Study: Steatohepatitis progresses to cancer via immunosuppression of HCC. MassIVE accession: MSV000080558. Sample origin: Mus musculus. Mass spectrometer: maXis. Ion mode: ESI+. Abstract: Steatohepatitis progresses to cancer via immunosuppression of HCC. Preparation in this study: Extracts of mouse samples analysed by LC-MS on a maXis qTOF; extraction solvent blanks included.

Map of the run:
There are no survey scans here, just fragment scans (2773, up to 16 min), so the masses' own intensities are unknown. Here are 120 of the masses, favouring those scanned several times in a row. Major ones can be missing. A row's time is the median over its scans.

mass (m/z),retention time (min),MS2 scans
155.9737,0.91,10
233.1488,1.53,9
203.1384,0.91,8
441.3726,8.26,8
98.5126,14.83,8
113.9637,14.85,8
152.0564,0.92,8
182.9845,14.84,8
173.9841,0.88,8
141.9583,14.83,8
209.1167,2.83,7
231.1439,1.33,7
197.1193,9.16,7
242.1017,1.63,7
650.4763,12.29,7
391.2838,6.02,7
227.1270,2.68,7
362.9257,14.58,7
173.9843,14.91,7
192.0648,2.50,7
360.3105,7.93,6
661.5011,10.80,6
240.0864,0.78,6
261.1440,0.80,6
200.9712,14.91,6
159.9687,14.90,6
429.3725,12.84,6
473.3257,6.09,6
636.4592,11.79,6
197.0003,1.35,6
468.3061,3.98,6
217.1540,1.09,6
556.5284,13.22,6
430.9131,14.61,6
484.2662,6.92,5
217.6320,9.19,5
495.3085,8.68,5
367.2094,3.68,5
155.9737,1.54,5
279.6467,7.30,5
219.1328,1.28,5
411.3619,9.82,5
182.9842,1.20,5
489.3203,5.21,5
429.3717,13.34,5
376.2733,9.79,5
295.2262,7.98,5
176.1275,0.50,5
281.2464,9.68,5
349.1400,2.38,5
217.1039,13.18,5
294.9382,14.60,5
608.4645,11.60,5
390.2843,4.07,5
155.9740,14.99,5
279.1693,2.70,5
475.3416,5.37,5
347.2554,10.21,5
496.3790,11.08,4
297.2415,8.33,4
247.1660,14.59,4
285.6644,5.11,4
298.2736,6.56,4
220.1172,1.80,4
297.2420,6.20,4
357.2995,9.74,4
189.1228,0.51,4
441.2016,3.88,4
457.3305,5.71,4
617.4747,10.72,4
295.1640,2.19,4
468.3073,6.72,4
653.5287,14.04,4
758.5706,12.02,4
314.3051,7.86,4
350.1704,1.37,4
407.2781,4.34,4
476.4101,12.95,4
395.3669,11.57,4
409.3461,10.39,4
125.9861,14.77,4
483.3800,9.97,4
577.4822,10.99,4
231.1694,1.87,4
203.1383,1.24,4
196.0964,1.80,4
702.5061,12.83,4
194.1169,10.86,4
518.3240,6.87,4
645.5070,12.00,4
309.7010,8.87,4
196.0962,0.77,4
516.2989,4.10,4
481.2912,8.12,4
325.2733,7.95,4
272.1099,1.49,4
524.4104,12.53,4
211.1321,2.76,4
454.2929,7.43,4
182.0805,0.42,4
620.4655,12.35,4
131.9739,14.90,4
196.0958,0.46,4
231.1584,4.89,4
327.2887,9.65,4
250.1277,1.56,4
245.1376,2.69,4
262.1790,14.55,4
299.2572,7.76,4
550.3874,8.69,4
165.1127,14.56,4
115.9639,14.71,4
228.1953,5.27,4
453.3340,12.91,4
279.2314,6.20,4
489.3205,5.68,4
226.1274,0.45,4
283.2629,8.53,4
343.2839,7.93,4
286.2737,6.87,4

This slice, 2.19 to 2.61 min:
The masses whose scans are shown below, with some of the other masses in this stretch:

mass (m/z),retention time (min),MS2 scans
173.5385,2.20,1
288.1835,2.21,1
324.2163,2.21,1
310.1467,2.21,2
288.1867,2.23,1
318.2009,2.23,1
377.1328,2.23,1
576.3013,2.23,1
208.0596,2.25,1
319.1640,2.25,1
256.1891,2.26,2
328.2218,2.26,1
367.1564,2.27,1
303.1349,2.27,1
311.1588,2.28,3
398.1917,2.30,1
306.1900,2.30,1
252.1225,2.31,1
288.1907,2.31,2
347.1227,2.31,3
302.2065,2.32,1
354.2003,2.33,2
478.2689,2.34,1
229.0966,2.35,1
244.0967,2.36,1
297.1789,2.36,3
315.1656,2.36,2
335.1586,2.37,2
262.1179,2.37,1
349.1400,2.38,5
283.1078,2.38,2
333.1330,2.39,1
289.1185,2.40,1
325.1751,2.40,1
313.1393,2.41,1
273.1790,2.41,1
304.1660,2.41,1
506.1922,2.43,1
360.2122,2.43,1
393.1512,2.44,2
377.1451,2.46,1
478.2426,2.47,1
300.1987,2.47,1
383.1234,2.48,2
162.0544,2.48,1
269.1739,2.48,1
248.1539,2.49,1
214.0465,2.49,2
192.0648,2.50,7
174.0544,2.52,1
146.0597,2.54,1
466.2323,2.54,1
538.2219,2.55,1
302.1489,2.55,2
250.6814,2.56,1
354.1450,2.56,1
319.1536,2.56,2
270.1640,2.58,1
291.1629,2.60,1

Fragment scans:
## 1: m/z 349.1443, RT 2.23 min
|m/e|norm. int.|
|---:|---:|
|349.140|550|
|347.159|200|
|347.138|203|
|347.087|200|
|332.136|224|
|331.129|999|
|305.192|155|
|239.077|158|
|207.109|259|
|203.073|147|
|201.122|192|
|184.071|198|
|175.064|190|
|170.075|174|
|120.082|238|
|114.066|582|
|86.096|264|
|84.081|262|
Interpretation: Low-mass fragments fit 86.096 C5H12N+, 84.081 C5H10N+. Possible markers: 84.081 (lysine or pipecolate immonium). Formula: undetermined. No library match.

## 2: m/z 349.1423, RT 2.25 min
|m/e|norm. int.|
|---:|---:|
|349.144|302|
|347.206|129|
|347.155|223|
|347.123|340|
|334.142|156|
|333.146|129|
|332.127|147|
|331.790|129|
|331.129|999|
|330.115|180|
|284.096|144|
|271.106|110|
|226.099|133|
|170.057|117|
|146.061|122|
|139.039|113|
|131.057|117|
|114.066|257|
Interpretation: Low-mass fragments fit 139.039 C7H7O3+. Formula: undetermined. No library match.

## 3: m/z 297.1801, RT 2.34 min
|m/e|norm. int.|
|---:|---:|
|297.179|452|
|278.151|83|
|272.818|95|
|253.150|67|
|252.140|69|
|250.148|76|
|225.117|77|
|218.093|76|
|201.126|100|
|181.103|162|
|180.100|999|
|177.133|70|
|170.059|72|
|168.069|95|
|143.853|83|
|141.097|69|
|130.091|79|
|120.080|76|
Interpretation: Tentative composition C15H25N2O4+. This scan alone may not settle the call.

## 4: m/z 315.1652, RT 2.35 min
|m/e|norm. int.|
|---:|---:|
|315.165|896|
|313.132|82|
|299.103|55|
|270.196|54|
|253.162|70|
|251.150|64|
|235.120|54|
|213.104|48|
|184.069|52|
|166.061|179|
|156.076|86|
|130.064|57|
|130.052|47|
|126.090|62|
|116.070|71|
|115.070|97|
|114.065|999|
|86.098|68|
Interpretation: Low-mass fragments fit 156.076 C6H10N3O2+, 116.070 C5H10NO2+, 114.065 C4H8N3O+. Candidate ion formulas, none certain: C13H23N4O5+ 0.19. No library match.

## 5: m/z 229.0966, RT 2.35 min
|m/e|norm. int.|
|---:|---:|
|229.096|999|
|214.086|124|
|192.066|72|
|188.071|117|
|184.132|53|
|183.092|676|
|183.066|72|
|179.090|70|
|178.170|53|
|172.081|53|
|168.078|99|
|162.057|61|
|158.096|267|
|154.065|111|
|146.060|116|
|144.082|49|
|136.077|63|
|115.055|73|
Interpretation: C13H13N2O2+; most likely C13H12N2O2 as [M+H]+. No structure assigned.
Peak formulas, by exact mass:
144.082: C10H10N+ (C3H3NO2 lost)
146.060: C9H8NO+ (C4H5NO lost)
154.065: C11H8N+ (C2H5NO2 lost)
158.096: C11H12N+ (C2HNO2 lost)
183.066: C12H9NO+•
183.092: C12H11N2+ (CH2O2 lost)
188.071: C11H10NO2+ (C2H3N lost)
229.096: C13H13N2O2+ precursor

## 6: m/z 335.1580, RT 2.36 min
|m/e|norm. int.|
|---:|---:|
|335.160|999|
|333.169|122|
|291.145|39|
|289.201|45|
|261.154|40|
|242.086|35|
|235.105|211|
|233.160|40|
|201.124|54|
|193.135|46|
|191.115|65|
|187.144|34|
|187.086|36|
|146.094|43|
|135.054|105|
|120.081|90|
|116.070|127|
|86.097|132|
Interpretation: Low-mass fragments fit 120.081 C8H10N+, 116.070 C5H10NO2+, 86.097 C5H12N+. Possible markers: 120.081 (phenylalanine immonium), 86.097 (leucine or isoleucine immonium). Formula: undetermined. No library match.

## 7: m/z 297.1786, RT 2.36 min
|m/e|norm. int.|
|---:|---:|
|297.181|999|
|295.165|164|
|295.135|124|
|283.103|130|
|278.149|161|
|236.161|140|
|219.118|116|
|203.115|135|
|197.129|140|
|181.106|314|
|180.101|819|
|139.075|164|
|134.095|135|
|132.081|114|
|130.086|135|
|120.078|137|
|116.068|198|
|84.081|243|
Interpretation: Tentative composition C15H25N2O4+. This scan alone may not settle the call.
Peak formulas, by exact mass:
84.081: C5H10N+
130.086: C6H12NO2+
132.081: C9H10N+
134.095: C9H12N+
139.075: C8H11O2+
180.101: C10H14NO2+
197.129: C10H17N2O2+
297.181: C15H25N2O4+ precursor

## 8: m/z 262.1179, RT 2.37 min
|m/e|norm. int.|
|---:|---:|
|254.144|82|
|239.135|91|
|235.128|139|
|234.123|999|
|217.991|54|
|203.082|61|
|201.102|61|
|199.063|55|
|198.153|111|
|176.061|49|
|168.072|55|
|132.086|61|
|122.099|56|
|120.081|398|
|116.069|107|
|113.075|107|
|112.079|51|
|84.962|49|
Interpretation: C13H16N3O3+; most likely C13H15N3O3 as [M+H]+. No structure assigned.
Structure candidates for C13H15N3O3 [M+H]+, most likely first:
25% Imazapyr, CC(C)C1(C)NC(c2ncccc2C(=O)O)=NC1=O
75% other
Peak formulas, by exact mass:
120.081: C8H10N+
201.102: C12H13N2O+ (CH3NO2 lost)
203.082: C11H11N2O2+ (C2H5NO lost)
234.123: C12H16N3O2+ (CO lost)

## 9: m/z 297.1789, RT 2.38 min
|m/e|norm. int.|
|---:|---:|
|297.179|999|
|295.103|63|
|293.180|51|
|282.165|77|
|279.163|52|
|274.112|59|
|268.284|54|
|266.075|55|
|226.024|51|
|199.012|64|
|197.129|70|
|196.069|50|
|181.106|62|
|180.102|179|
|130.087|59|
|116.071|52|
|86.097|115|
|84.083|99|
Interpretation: Tentative composition C15H25N2O4+. This scan alone may not settle the call.

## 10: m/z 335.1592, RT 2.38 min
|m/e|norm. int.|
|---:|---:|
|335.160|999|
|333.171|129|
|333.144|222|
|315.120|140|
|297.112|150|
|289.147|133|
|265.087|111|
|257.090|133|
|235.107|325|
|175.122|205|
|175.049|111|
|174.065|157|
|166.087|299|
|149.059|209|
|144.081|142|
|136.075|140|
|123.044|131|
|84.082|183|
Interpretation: Tentative composition C17H23N2O5+. This scan alone may not settle the call.

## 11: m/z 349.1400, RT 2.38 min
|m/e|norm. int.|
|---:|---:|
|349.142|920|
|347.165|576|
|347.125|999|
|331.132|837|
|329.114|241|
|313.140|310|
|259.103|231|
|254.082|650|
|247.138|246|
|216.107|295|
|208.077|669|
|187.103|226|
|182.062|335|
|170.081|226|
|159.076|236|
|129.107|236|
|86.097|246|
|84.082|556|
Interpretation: Tentative composition C17H21N2O6+. This scan alone may not settle the call.

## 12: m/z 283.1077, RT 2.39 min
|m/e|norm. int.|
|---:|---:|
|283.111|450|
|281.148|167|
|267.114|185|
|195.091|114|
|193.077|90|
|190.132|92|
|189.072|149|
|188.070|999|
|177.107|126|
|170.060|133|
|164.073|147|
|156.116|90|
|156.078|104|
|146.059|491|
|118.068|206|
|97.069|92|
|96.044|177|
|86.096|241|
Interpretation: C16H15N2O3+; most likely C16H14N2O3 as [M+H]+. No structure assigned.
Peak formulas, by exact mass:
96.044: C5H6NO+
146.059: C9H8NO+
170.060: C11H8NO+
188.070: C11H10NO2+ (C5H5NO lost)
195.091: C13H11N2+ (C3H4O3 lost)

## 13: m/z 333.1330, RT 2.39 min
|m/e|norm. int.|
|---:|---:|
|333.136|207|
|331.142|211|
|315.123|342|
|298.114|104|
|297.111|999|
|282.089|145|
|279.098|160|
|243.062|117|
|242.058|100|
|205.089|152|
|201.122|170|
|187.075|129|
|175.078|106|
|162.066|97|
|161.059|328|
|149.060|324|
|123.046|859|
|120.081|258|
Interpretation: Mass differences fit H2O to 315.123, 2 H2O to 297.111, C6H10O4 to 187.075. Low-mass fragments fit 120.081 C8H10N+. Possible markers: 120.081 (phenylalanine immonium). Formula: undetermined. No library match.

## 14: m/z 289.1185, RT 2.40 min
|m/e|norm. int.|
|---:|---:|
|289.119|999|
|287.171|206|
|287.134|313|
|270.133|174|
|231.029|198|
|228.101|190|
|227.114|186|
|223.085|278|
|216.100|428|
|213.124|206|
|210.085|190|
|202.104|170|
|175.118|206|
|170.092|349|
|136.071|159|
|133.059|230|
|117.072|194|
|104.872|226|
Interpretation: Tentative composition C15H17N2O4+.

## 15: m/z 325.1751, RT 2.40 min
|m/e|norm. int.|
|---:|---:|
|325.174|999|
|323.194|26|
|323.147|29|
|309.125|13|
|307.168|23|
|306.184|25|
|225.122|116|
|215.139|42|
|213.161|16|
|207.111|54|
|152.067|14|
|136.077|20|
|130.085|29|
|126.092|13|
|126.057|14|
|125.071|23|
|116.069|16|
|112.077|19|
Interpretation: Candidate ion formulas, none certain: C16H25N2O5+ 0.68. Top candidate: [M+H]+ of C16H24N2O5. Under C16H25N2O5+: fragments: 225.122 C11H17N2O3+, 215.139 C10H19N2O3+, 213.161 C11H21N2O2+, 207.111 C11H15N2O2+, 130.085 C6H12NO2+, 126.092 C7H12NO+, 125.071 C6H9N2O+. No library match.

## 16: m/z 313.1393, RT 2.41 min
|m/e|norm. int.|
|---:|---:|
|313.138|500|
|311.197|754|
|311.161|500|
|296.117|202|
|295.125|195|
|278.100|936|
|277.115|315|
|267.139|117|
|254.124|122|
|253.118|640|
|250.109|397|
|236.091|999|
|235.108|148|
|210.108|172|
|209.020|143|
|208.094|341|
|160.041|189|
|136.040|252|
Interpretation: Tentative composition C14H21N2O6+. This scan alone may not settle the call.

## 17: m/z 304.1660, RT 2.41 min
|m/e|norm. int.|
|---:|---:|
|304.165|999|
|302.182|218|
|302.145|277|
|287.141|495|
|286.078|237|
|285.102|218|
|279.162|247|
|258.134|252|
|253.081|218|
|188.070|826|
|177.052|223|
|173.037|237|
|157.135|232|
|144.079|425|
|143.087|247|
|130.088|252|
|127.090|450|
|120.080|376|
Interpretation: Tentative composition C16H22N3O3+.

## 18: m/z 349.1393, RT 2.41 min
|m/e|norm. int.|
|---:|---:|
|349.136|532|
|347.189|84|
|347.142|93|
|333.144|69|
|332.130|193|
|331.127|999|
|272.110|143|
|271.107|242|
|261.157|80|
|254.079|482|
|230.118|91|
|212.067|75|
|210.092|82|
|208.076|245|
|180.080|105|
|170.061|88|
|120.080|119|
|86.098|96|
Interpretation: Tentative composition C17H21N2O6+.
Peak formulas, by exact mass:
120.080: C8H10N+
180.080: C13H10N+
208.076: C14H10NO+
210.092: C14H12NO+
230.118: C14H16NO2+
254.079: C12H14O6+•
271.107: C15H15N2O3+ (C2H6O3 lost)
272.110: C12H18NO6+ (C5H3N lost)
331.127: C17H19N2O5+ (H2O lost)
349.136: C17H21N2O6+ precursor

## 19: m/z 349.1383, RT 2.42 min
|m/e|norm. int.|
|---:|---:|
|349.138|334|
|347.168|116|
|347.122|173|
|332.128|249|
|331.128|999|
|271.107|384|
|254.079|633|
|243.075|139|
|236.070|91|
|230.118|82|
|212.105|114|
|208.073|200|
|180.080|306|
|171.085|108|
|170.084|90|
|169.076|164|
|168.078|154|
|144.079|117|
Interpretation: C17H21N2O6+; most likely C17H20N2O6 as [M+H]+. No structure assigned.
Peak formulas, by exact mass:
144.079: C10H10N+
168.078: C9H12O3+•
169.076: C11H9N2+
180.080: C13H10N+
208.073: C11H12O4+•
212.105: C14H14NO+
230.118: C14H16NO2+
236.070: C15H10NO2+
243.075: C13H11N2O3+
254.079: C15H12NO3+
271.107: C15H15N2O3+ (C2H6O3 lost)
331.128: C17H19N2O5+ (H2O lost)
349.138: C17H21N2O6+ precursor

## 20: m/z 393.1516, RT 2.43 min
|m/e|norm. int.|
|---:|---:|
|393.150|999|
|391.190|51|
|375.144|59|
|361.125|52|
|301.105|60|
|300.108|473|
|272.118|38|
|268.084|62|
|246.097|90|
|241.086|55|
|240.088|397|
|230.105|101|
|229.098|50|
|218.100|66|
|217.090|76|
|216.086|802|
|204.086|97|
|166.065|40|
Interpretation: [M+H]+ of C16H20N6O6; best candidate, uncertain: COC(=O)NC(C(=O)OC)C(O)Cc1c(C)nc2n(C)c3nc[nH]c3c(=O)n12. Class: Carboxylic acids and derivatives.
Structure candidates for C16H20N6O6 [M+H]+, most likely first:
64% COC(=O)NC(C(=O)OC)C(O)Cc1c(C)nc2n(C)c3nc[nH]c3c(=O)n12
3% COC(=O)NC(CC(O)c1c(C)nc2n(C)c3nc[nH]c3c(=O)n12)C(=O)OC (in silico)
33% other
Peak formulas, by exact mass:
166.065: C12H8N+
204.086: C8H14NO5+
229.098: C13H13N2O2+
240.088: C12H10N5O+
300.108: C14H14N5O3+ (C2H7NO3 lost)
301.105: C13H13N6O3+ (C3H8O3 lost)
361.125: C15H17N6O5+ (CH4O lost)
393.150: C16H21N6O6+ precursor

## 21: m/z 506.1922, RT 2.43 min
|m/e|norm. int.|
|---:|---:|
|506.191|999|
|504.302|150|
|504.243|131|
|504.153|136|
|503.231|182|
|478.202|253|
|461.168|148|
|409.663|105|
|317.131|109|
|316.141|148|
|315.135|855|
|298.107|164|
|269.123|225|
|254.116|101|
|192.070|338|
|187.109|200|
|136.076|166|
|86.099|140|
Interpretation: C27H28N3O7+; most likely C27H27N3O7 as [M+H]+. No structure assigned. Class: Carboxylic acids and derivatives. This scan alone may not settle the call.
Structure candidates for C27H27N3O7 [M+H]+, most likely first:
12% NC1Cc2ccc(O)c(c2)Oc2ccc(cc2)CC(C(=O)O)NC(=O)C(Cc2ccc(O)cc2)NC1=O (in silico)
88% other
Peak formulas, by exact mass:
136.076: C8H10NO+
187.109: C8H15N2O3+
254.116: C16H16NO2+
269.123: C13H19NO5+•
298.107: C17H16NO4+
461.168: C26H25N2O6+ (CH3NO lost)
506.191: C27H28N3O7+ precursor

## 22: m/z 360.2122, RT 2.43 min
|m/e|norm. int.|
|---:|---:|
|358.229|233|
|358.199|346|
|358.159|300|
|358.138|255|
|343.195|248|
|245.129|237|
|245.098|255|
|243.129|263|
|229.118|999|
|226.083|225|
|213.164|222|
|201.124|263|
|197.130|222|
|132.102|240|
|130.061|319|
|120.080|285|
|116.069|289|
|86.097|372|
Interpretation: Low-mass fragments fit 132.102 C6H14NO2+, 120.080 C8H10N+, 86.097 C5H12N+. Possible markers: 120.080 (phenylalanine immonium), 86.097 (leucine or isoleucine immonium). Formula: undetermined. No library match.

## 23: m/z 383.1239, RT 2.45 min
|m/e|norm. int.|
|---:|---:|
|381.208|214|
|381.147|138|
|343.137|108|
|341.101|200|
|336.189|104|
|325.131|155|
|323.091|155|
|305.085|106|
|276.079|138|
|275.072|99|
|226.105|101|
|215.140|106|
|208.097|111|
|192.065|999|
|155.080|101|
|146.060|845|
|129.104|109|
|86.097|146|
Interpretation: [2M+H]+ of C10H9NO3; best candidate, uncertain: (2-oxo-2,3-dihydro-1H-indol-3-yl)acetic acid, O=C(O)CC1C(O)=Nc2ccccc21. This ion alone may not settle the call.
Peak formulas, by exact mass:
146.060: C9H8NO+
192.065: C10H10NO3+
208.097: C11H14NO3+
275.072: C18H11O3+
276.079: C18H12O3+•
323.091: C19H15O5+ (CH4N2O lost)
325.131: C19H19NO4+•
341.101: C19H17O6+ (CH2N2 lost)

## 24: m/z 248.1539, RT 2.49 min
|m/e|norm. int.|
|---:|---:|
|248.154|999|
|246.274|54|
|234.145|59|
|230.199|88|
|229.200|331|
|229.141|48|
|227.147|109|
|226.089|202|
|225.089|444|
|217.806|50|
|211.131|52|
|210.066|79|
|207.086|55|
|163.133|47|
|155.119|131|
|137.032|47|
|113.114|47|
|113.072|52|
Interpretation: Low-mass fragments fit 155.119 C8H15N2O+. Formula: undetermined. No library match.

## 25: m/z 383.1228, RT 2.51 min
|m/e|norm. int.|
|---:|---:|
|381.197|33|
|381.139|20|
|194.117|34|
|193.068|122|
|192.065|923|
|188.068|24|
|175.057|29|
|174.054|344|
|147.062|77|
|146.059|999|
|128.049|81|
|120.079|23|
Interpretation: Composition C20H19N2O6+; not identified further. Class: Indoles and derivatives.
Peak formulas, by exact mass:
128.049: C9H6N+
146.059: C9H8NO+
174.054: C10H8NO2+
192.065: C10H10NO3+

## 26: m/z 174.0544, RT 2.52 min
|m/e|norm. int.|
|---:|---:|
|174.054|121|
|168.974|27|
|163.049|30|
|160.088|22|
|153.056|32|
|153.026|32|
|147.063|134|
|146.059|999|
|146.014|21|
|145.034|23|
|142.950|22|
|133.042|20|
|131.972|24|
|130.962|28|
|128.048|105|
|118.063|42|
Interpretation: Appears at about the same time as scan 23, and the two masses fit one molecule, C10H9NO3, as [2M+H]+ there and [M+H-H2O]+ here. That would make the ion C10H8NO2+.
Peak formulas, by exact mass:
146.059: C9H8NO+ (CO lost)
174.054: C10H8NO2+ precursor

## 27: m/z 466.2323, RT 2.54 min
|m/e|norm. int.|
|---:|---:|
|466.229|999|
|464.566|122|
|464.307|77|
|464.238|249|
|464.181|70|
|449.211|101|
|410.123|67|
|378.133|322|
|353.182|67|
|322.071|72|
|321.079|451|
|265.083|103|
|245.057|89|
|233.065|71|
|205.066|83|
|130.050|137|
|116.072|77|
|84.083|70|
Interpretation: Tentative composition C26H32N3O5+.

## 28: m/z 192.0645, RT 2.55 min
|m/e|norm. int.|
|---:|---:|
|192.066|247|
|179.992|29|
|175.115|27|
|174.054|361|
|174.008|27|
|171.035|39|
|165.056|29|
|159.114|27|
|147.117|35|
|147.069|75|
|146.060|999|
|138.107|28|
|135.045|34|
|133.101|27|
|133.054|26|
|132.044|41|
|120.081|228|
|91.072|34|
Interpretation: Comes out with scan 23, and together they fit one molecule, C10H9NO3, as [2M+H]+ there and [M+H]+ here. That would make the ion C10H10NO3+.
Structure candidates for C10H9NO3 [M+H]+, most likely first:
37% (2-oxo-2,3-dihydro-1H-indol-3-yl)acetic acid, O=C(O)CC1C(O)=Nc2ccccc21
63% other
Peak formulas, by exact mass:
120.081: C8H10N+ (C2O3 lost)
132.044: C8H6NO+ (C2H4O2 lost)
146.060: C9H8NO+ (CH2O2 lost)
174.054: C10H8NO2+ (H2O lost)
192.066: C10H10NO3+ precursor

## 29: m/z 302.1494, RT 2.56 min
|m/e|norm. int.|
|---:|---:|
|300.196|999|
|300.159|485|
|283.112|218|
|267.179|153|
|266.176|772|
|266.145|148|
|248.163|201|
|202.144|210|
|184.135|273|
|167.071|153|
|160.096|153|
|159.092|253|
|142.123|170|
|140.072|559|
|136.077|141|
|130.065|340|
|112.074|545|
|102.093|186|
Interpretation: Composition C16H20N3O3+; not identified further. This scan alone may not settle the call.

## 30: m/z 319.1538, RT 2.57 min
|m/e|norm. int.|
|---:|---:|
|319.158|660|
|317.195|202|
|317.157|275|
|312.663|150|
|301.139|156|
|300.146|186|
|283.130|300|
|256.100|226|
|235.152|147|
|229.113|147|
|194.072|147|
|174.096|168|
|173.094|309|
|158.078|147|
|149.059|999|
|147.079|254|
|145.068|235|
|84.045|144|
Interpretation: Formula: undetermined. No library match.

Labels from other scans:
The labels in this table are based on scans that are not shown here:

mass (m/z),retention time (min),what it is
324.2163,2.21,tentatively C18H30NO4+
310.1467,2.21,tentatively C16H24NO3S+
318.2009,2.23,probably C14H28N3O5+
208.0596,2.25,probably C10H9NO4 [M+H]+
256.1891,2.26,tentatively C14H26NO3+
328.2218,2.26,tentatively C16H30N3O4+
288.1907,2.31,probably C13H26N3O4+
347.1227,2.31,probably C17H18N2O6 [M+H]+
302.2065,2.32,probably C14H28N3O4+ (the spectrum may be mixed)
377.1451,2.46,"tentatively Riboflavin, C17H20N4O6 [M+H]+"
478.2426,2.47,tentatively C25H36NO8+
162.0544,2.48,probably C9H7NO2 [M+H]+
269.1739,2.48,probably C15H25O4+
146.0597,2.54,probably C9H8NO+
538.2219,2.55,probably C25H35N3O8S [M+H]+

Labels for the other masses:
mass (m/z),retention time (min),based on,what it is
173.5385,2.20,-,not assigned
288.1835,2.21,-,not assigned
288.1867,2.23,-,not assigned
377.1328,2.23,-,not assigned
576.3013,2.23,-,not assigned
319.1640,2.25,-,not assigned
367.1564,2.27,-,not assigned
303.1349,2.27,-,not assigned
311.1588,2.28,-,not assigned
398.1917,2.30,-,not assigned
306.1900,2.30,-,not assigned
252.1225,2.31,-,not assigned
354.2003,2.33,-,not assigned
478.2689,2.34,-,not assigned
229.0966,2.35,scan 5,probably C13H12N2O2 [M+H]+
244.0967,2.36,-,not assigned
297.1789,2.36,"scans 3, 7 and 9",tentatively C15H25N2O4+
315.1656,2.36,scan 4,not assigned
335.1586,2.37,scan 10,tentatively C17H23N2O5+
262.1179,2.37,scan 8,probably C13H15N3O3 [M+H]+
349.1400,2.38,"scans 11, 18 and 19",probably C17H20N2O6 [M+H]+
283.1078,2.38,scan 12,probably C16H14N2O3 [M+H]+
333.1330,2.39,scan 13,not assigned
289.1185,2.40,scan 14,tentatively C15H17N2O4+
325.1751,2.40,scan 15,not assigned
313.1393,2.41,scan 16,tentatively C14H21N2O6+
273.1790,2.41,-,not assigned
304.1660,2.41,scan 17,tentatively C16H22N3O3+
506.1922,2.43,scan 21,probably C27H27N3O7 [M+H]+
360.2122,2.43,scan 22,not assigned
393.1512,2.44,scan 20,"tentatively COC(=O)NC(C(=O)OC)C(O)Cc1c(C)nc2n(C)c3nc[nH]c3c(=O)n12, C16H20N6O6 [M+H]+"
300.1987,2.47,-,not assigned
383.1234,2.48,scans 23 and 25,"tentatively (2-oxo-2,3-dihydro-1H-indol-3-yl)acetic acid, C10H9NO3 [2M+H]+"
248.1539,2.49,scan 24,not assigned
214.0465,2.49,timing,"probably [M+Na]+ of the molecule that gives 383.1234 (tentatively (2-oxo-2,3-dihydro-1H-indol-3-yl)acetic acid)"
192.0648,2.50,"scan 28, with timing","probably [M+H]+ of the molecule that gives 383.1234 (tentatively (2-oxo-2,3-dihydro-1H-indol-3-yl)acetic acid)"
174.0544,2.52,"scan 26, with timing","probably [M+H-H2O]+ of the molecule that gives 383.1234 (tentatively (2-oxo-2,3-dihydro-1H-indol-3-yl)acetic acid)"
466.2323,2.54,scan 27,tentatively C26H32N3O5+
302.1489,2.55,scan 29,probably C16H20N3O3+
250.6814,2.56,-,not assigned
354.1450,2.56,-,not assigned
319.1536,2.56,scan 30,not assigned
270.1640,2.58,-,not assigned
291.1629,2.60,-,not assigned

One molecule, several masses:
- At 2.48 min, 4 masses probably come from one molecule, tentatively (2-oxo-2,3-dihydro-1H-indol-3-yl)acetic acid (C10H9NO3): 383.1234 [2M+H]+, 192.0648 [M+H]+, 214.0465 [M+Na]+ and 174.0544 [M+H-H2O]+.